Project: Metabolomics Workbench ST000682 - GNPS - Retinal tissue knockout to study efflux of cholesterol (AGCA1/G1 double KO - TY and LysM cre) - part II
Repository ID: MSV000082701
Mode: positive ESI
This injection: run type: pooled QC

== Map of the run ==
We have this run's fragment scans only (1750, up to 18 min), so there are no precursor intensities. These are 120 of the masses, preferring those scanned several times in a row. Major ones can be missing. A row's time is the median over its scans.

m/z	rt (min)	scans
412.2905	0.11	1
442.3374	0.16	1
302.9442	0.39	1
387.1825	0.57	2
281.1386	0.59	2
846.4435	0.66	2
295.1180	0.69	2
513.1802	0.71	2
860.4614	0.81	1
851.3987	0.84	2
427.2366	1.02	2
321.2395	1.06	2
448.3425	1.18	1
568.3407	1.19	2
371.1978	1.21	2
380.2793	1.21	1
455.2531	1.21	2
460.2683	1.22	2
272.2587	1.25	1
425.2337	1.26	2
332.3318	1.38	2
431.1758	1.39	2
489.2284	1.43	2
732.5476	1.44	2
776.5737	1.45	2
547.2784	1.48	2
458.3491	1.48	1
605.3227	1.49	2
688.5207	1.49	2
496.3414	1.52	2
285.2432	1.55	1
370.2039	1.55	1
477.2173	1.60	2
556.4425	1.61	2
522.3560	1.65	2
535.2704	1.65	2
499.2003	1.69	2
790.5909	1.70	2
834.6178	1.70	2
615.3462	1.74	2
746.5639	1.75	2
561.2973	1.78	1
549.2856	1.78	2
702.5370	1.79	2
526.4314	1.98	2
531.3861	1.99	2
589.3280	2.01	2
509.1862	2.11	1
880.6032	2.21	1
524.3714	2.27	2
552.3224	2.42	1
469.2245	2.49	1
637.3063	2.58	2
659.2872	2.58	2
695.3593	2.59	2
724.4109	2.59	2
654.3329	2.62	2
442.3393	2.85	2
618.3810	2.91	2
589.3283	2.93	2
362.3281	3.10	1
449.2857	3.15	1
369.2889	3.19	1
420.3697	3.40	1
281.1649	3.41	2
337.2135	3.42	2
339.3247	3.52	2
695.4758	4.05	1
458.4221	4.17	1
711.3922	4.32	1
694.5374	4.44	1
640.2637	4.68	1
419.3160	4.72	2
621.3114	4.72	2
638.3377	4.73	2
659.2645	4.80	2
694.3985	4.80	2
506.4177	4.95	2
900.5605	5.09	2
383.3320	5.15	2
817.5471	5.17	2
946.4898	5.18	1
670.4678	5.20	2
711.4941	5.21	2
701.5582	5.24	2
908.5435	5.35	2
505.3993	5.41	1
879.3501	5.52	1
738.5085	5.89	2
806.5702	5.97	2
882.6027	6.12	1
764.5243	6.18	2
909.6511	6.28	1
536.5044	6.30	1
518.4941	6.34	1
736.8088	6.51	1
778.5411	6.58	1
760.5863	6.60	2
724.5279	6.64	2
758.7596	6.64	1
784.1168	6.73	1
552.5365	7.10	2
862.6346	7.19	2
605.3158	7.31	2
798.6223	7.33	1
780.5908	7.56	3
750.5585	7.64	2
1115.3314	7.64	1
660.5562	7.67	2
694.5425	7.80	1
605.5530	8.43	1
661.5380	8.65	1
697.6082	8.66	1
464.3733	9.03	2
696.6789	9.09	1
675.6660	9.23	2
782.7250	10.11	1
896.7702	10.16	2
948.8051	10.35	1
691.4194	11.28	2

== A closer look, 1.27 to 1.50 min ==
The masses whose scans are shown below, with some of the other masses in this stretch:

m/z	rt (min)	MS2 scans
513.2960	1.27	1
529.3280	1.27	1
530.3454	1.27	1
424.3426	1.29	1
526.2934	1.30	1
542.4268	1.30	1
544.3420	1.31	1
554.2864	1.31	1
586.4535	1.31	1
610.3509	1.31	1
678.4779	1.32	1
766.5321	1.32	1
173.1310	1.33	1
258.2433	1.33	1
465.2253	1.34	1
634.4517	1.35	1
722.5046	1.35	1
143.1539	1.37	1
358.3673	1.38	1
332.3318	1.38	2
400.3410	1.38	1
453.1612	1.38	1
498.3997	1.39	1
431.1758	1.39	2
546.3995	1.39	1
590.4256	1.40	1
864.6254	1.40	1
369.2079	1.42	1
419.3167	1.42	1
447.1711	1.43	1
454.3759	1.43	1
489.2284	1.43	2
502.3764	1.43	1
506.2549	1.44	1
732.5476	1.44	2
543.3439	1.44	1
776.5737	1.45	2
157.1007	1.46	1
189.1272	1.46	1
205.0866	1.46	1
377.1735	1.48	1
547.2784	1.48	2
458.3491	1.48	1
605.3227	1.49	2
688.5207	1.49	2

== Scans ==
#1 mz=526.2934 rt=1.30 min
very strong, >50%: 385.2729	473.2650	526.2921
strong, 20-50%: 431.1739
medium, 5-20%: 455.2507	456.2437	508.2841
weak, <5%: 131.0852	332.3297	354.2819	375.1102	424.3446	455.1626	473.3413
Lipid: LPE 22:6 (C27H44NO7P, [M+H]+).
Peak assignments: 526.2921: C27H45NO7P+ precursor | 508.2841: C27H43NO6P+ loss of H2O | 473.2650: C24H42O7P+ loss of C3H3N | 385.2729: C25H37O3+

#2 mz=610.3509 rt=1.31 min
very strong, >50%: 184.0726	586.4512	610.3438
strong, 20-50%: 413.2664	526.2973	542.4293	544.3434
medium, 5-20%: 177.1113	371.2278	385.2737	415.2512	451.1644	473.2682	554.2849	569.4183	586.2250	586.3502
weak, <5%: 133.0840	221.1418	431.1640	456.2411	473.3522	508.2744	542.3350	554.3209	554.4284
phosphatidylcholine; PC 24:6; C32H52NO8P; [M+H]+.
Peak assignments: 610.3438: C32H53NO8P+ precursor | 554.2849: C28H45NO8P+ loss of C4H8 | 385.2737: C25H37O3+ | 184.0726: C5H15NO4P+

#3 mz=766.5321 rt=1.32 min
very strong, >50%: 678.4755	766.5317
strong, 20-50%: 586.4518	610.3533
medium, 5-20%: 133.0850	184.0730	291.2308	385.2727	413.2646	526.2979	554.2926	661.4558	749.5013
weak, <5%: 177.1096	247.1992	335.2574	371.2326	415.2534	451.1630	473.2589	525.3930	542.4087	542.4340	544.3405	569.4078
Ion formula probably C39H76NO13+. The call may need more than this one scan. Estimated probability 0.56.
Peak assignments: 766.5317: C39H76NO13+ precursor | 749.5013: C39H73O13+ loss of NH3 | 678.4755: C35H68NO11+ loss of C4H8O2 | 661.4558: C38H63NO8+• | 473.2589: C20H41O12+ | 415.2534: C18H39O10+ | 385.2727: C25H37O3+ | 291.2308: C19H31O2+ | 133.0850: C6H13O3+

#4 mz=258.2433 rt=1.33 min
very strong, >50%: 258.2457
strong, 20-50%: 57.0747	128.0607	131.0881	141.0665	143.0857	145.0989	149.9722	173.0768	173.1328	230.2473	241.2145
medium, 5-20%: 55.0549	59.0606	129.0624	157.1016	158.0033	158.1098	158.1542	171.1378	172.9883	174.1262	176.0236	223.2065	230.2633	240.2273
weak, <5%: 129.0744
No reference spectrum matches. No formula scored well. Losses from the precursor: CO to 230.2473, H2O + NH3 to 223.2065. Fragments with one fitting formula: 158.1542 C9H20NO+, 55.0549 C4H7+.

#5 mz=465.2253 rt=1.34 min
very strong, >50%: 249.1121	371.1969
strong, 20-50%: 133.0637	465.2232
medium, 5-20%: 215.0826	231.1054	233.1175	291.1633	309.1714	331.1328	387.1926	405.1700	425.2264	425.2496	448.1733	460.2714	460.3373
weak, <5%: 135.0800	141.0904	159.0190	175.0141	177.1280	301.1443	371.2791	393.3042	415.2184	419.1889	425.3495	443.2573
Ion formula probably C28H33O6+. May be an in-source fragment.

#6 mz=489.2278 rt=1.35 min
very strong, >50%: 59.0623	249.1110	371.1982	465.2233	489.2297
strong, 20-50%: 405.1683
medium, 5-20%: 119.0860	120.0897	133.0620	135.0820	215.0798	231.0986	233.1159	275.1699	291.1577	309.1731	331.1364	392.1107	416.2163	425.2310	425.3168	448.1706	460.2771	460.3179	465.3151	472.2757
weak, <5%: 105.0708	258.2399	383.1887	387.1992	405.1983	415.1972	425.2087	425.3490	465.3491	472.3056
Ion formula probably C30H33O6+. May be an in-source fragment.

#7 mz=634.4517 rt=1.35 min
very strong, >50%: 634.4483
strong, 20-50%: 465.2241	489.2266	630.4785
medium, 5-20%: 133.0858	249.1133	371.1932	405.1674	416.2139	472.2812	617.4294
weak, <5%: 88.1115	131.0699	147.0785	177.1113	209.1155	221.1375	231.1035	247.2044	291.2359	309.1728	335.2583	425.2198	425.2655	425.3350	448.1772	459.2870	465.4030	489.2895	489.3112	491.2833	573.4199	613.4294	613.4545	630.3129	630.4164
Ion formula probably C33H64NO10+.

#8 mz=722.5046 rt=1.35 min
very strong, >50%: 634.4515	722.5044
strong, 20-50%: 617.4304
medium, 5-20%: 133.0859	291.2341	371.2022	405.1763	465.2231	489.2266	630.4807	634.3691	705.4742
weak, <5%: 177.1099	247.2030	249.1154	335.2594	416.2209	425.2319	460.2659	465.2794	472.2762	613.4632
Ion formula probably C37H72NO12+. A better scan would help confirm this. Estimated probability 0.76.
Peak assignments: 722.5044: C37H72NO12+ precursor | 705.4742: C37H69O12+ loss of NH3 | 634.4515: C33H64NO10+ loss of C4H8O2 | 617.4304: C36H59NO7+• | 371.2022: C26H27O2+ | 133.0859: C6H13O3+

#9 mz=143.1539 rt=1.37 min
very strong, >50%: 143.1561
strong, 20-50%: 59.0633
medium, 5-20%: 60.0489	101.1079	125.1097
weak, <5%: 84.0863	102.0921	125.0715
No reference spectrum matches. No formula scored well. Fragments with one fitting formula: 101.1079 C5H13N2+.

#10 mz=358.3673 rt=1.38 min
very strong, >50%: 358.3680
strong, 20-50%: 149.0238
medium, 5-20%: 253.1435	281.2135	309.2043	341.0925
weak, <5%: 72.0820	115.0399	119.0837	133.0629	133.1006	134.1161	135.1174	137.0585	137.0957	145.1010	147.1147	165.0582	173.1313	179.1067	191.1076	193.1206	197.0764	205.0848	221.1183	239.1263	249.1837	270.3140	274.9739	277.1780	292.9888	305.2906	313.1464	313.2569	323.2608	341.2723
Composition C22H48NO2+; not identified further. May be an in-source fragment.

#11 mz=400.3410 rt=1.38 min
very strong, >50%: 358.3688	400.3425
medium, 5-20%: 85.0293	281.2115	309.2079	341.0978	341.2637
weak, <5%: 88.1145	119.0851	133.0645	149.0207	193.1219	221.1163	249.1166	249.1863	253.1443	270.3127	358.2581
Composition C23H46NO4+; not identified further. Much of the strong signal is not assigned to this ion.

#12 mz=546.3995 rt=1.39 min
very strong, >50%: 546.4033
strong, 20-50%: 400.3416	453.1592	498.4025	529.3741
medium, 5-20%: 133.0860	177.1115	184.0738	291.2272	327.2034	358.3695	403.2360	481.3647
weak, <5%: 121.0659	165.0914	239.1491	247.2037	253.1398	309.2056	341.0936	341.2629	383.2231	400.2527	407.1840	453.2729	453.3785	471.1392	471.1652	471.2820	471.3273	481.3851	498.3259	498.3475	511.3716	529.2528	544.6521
Composition C29H56NO8+; not identified further. A better scan would help confirm this. Estimated probability 0.92.
Peak assignments: 546.4033: C29H56NO8+ precursor | 529.3741: C29H53O8+ loss of NH3 | 400.3416: C23H46NO4+ | 358.3695: C22H48NO2+ | 327.2034: C17H29NO5+• | 247.2037: C17H27O+ | 239.1491: C10H23O6+ | 165.0914: C10H13O2+

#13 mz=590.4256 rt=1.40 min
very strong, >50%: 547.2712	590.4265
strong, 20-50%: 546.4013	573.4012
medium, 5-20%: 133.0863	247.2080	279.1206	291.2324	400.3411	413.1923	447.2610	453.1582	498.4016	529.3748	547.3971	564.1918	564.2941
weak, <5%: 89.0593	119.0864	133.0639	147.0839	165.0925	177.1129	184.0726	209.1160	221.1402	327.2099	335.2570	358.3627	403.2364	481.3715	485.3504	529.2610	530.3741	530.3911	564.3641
Ion formula probably C31H60NO9+. A better scan would help confirm this.

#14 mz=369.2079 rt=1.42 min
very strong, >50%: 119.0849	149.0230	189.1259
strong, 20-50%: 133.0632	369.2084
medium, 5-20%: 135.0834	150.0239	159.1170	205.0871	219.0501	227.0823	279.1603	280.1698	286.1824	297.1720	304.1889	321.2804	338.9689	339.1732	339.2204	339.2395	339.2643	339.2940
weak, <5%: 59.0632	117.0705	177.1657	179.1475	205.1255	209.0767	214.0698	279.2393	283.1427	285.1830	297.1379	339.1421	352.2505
Ion formula probably C23H29O4+. Estimated probability 0.77.
Peak assignments: 369.2084: C23H29O4+ precursor | 285.1830: C19H25O2+ loss of C4H4O2 | 279.1603: C16H23O4+ loss of C7H6 | 159.1170: C12H15+ | 149.0230: C8H5O3+ | 119.0849: C9H11+

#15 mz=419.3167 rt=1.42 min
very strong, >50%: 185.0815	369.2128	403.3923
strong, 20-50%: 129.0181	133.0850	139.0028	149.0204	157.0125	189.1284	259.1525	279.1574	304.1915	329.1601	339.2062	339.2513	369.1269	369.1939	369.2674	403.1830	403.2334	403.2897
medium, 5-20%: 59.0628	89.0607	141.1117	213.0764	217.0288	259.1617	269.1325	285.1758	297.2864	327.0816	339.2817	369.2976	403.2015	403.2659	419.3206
Ion formula probably C26H43O4+.

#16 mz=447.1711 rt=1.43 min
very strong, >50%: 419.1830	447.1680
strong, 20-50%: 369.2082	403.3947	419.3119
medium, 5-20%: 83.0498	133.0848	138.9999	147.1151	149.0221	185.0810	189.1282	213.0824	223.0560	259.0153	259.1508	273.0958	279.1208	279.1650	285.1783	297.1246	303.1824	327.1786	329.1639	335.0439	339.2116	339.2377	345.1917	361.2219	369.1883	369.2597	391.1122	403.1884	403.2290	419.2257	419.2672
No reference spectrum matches. No formula scored well. Fragments with one fitting formula: 83.0498 C5H7O+.

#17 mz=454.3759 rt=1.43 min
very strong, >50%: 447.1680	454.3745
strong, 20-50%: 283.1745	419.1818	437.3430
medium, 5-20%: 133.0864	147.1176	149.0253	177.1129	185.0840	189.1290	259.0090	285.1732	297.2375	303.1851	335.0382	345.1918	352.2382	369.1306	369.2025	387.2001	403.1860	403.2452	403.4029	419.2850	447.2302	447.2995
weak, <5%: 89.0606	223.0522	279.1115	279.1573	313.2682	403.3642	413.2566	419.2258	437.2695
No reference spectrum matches. No formula scored well. Fragments with one fitting formula: 147.1176 C11H15+, 133.0864 C6H13O3+.

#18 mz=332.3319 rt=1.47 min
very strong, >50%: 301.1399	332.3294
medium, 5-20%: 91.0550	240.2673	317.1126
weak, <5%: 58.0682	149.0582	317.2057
Ion formula probably C23H42N+. A better scan would help confirm this. Much of the strong signal is not assigned to this ion.

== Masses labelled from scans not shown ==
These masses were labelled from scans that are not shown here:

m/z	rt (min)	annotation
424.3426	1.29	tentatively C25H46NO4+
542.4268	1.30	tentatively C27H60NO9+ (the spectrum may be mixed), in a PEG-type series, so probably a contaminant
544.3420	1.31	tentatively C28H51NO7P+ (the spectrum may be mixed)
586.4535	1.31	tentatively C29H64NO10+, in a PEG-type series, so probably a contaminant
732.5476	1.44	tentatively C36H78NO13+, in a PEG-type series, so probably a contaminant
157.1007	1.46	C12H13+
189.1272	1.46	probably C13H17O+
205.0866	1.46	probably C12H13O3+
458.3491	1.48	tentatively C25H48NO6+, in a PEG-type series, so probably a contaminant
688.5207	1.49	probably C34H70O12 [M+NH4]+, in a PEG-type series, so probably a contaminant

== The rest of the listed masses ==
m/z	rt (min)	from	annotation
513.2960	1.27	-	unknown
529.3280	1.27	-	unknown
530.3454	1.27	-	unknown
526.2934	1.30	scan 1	LPE 22:6, C27H44NO7P [M+H]+
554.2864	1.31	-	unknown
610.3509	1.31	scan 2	PC 24:6, C32H52NO8P [M+H]+
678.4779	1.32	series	likely a PEG-type polymer or detergent, one of a series with steps of C2H4O
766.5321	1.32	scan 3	tentatively C39H76NO13+, in a PEG-type series, so probably a contaminant
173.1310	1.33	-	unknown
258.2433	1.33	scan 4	unknown
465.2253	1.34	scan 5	tentatively C28H33O6+
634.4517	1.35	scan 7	tentatively C33H64NO10+, in a PEG-type series, so probably a contaminant
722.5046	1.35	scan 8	tentatively C37H72NO12+, in a PEG-type series, so probably a contaminant
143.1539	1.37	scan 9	unknown
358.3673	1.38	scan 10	probably C22H48NO2+
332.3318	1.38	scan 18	tentatively C23H42N+ (the spectrum may be mixed)
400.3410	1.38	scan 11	probably C23H46NO4+ (the spectrum may be mixed)
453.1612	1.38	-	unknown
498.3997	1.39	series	likely a PEG-type polymer or detergent, one of a series with steps of C2H4O
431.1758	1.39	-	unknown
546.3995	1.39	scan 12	probably C29H56NO8+, in a PEG-type series, so probably a contaminant
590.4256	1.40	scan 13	tentatively C31H60NO9+, in a PEG-type series, so probably a contaminant
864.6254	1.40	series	likely a PEG-type polymer or detergent, one of a series with steps of C2H4O
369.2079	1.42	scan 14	tentatively C23H29O4+
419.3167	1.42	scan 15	tentatively C26H43O4+
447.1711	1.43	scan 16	unknown
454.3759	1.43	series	likely a PEG-type polymer or detergent, one of a series with steps of C2H4O
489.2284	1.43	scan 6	tentatively C30H33O6+
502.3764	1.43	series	likely a PEG-type polymer or detergent, one of a series with steps of C2H4O
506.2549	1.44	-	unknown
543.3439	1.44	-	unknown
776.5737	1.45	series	likely a PEG-type polymer or detergent, one of a series with steps of C2H4O
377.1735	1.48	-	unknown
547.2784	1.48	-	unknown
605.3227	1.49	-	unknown